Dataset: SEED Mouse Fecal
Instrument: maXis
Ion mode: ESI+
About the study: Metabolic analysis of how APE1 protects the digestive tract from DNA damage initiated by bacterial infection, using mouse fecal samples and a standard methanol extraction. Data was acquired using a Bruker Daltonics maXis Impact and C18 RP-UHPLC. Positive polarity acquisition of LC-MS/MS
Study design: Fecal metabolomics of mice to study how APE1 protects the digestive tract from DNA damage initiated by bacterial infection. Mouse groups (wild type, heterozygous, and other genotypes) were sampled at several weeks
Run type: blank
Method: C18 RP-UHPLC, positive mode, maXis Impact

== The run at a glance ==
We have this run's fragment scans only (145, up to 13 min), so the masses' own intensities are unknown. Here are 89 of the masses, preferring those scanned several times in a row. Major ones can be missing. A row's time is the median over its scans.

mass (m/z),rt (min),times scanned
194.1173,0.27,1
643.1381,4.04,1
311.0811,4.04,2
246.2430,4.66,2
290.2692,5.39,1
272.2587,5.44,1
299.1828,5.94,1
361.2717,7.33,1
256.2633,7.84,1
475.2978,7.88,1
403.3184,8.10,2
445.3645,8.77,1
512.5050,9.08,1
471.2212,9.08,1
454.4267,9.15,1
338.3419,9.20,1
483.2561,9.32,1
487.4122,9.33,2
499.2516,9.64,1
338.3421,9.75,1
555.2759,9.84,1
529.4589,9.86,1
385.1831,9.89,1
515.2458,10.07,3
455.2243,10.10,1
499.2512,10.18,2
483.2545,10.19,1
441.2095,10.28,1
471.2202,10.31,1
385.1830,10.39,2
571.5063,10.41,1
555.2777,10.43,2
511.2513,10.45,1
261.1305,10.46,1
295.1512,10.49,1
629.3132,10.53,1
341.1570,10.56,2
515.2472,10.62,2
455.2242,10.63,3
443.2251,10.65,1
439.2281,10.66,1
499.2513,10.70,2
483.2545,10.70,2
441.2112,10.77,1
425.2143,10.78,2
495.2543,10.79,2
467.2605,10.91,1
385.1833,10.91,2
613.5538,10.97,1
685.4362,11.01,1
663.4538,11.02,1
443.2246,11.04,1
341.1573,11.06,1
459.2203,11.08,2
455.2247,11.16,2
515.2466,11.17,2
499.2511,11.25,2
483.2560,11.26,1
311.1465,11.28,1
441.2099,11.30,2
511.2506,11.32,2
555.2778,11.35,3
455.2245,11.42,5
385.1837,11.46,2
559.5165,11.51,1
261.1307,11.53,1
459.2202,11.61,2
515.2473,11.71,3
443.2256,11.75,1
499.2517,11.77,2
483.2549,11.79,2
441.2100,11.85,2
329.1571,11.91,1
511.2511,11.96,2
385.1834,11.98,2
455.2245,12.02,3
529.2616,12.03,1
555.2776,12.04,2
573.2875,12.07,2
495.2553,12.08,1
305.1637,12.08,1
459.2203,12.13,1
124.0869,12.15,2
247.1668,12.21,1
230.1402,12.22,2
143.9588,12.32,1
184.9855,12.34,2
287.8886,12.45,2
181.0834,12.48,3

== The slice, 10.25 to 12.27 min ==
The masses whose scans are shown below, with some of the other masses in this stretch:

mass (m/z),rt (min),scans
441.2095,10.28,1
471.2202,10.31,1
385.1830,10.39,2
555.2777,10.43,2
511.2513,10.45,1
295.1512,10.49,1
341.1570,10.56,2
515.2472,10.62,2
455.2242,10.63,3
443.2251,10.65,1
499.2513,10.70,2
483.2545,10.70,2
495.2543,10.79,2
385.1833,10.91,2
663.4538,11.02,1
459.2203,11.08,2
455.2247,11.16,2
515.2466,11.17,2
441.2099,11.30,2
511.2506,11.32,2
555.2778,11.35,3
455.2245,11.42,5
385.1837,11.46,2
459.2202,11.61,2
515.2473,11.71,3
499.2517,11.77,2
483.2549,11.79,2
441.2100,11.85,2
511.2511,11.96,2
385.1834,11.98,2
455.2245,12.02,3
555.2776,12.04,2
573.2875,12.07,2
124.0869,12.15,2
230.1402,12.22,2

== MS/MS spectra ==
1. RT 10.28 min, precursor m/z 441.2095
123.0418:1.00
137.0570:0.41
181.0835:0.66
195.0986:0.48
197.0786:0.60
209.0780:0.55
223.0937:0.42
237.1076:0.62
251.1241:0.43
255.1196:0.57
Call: Likely formula C20H34O9 ([M+Na]+, ion C20H34NaO9+). This scan alone may not settle the call. Confidence 0.78.
Annotated peaks: 251.1241 = C12H20NaO4+

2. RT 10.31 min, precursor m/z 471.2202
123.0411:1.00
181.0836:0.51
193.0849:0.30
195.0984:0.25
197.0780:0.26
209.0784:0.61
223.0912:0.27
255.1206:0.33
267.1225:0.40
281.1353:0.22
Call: Formula: undetermined. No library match.

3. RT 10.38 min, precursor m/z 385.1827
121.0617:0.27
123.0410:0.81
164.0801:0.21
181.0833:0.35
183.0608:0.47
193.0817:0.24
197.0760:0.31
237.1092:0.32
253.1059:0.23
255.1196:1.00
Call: Tentative composition C17H30NaO8+. Confidence 0.60.
Annotated peaks: 253.1059 = C11H18NaO5+

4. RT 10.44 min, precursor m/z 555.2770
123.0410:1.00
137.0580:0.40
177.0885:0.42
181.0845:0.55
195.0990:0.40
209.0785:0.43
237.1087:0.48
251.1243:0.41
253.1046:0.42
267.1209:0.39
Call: Tentative formulas, best first: C26H44NaO11+ 0.11. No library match.

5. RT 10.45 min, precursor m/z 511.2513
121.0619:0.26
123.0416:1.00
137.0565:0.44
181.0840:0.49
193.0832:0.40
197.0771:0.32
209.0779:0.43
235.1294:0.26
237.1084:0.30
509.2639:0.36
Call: Tentative composition C22H35N6O8+. This spectrum alone may not be enough to confirm it. Confidence 0.55.
Structure candidates for C22H34N6O8 [M+H]+, most likely first: CC(NC(=O)C1CCCN1C(=O)CNC(=O)C1CC(O)CN1C(=O)C1CCCN1C(=O)CN)C(=O)O: 32% | not listed: 68%

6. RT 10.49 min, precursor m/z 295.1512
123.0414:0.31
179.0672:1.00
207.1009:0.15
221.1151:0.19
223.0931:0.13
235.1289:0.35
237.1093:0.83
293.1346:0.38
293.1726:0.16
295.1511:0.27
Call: Tentative composition C14H24NaO5+. Confidence 0.80.
Structure candidates for C14H24O5 [M+Na]+, most likely first: 1,2-bis[(4S)-2,2-dimethyl-1,3-dioxolan-4-yl]but-3-en-2-ol, C=CC(O)(CC1COC(C)(C)O1)C1COC(C)(C)O1: 16% | not listed: 84%

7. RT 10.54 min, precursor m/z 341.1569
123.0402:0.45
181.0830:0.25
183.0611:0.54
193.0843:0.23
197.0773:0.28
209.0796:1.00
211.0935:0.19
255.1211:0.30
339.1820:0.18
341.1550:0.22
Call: Tentative composition C15H26NaO7+. This spectrum alone may not be enough to confirm it. Confidence 0.68.
Annotated peaks: 211.0935 = C9H16NaO4+ | 341.1550 = C15H26NaO7+ (precursor)

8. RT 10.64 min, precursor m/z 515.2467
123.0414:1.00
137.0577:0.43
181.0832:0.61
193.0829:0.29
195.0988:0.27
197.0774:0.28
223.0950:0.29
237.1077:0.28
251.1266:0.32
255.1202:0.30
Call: Tentative composition C21H35N6O9+. This spectrum alone may not be enough to confirm it. Confidence 0.63.

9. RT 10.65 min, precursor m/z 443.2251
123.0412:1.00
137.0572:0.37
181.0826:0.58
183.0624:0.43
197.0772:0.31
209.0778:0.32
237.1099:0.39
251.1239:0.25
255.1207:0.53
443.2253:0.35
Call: Tentative composition C20H36NaO9+. Another ion of the same compound would help confirm this. Confidence 0.71.
Annotated peaks: 251.1239 = C12H20NaO4+ | 443.2253 = C20H36NaO9+ (precursor)

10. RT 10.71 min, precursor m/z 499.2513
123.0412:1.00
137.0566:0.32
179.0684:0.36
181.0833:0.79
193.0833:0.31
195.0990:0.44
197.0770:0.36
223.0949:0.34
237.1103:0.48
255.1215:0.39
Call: Tentative composition C23H40NaO10+. This scan alone may not settle the call. Confidence 0.73.

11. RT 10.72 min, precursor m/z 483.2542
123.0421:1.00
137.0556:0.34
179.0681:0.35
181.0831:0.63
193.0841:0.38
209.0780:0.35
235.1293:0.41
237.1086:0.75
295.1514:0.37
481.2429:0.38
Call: Tentative composition C23H40NaO9+. This scan alone may not settle the call. Confidence 0.68.

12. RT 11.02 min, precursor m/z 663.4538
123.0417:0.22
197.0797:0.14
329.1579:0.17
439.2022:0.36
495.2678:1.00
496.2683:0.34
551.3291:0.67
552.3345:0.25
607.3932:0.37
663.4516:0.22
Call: C42H63O4P, [M+H]+: Tris(2,4-di-tert-butylphenyl)phosphate or an isomer (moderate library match). CC(C)(C)c1ccc(OP(=O)(Oc2ccc(C(C)(C)C)cc2C(C)(C)C)Oc2ccc(C(C)(C)C)cc2C(C)(C)C)c(C(C)(C)C)c1. Class: Organic acids and derivatives > Organic phosphoric acids and derivatives.
Annotated peaks: 439.2022 = C26H32O4P+ | 495.2678 = C30H40O4P+ | 551.3291 = C34H48O4P+ | 607.3932 = C38H56O4P+ | 663.4516 = C42H64O4P+ (precursor)

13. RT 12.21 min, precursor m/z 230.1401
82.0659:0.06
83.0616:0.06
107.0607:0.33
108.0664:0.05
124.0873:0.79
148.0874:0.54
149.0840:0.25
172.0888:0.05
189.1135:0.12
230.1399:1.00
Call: Ion formula C12H16N5+; adduct and structure open. Confidence 1.00. Likely class: Diazines.
Annotated peaks: 82.0659 = C5H8N+ | 83.0616 = C4H7N2+ | 107.0607 = C6H7N2+ | 124.0873 = C6H10N3+ | 148.0874 = C8H10N3+ | 189.1135 = C10H13N4+ | 230.1399 = C12H16N5+ (precursor)

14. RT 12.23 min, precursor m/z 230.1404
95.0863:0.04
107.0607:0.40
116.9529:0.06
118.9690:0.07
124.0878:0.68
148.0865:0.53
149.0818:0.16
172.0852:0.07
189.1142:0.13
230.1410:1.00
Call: Ion formula C12H16N5+; adduct and structure open. Confidence 1.00. Likely class: Diazines.
Annotated peaks: 95.0863 = C7H11+ | 107.0607 = C6H7N2+ | 124.0878 = C6H10N3+ | 148.0865 = C8H10N3+ | 149.0818 = C7H9N4+ | 172.0852 = C10H10N3+ | 189.1142 = C10H13N4+ | 230.1410 = C12H16N5+ (precursor)

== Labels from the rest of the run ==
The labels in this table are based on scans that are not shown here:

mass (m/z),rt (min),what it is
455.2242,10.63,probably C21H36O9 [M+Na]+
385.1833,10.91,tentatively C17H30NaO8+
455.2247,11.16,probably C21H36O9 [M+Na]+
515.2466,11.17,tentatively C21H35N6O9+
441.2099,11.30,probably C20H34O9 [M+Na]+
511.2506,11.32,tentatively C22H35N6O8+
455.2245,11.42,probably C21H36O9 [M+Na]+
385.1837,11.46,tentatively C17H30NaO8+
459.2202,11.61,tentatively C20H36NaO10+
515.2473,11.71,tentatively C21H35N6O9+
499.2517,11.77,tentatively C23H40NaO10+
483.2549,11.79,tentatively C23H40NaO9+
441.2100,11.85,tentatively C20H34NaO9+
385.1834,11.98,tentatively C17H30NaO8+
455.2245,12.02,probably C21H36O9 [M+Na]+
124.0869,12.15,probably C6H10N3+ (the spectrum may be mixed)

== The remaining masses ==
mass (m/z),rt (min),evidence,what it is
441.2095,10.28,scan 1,probably C20H34O9 [M+Na]+
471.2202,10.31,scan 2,unlabelled
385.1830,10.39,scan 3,tentatively C17H30NaO8+
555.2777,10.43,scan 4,unlabelled
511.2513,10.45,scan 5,tentatively C22H35N6O8+
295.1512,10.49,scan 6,tentatively C14H24NaO5+
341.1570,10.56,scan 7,tentatively C15H26NaO7+
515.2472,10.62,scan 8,tentatively C21H35N6O9+
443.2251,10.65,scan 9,tentatively C20H36NaO9+
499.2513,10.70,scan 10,tentatively C23H40NaO10+
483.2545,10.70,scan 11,tentatively C23H40NaO9+
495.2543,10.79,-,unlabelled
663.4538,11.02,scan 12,"tentatively Tris(2,4-di-tert-butylphenyl)phosphate or an isomer, C42H63O4P [M+H]+, usually a lab contaminant"
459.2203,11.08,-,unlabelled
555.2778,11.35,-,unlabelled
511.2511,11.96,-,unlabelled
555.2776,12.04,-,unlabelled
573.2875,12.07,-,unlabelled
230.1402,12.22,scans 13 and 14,C12H16N5+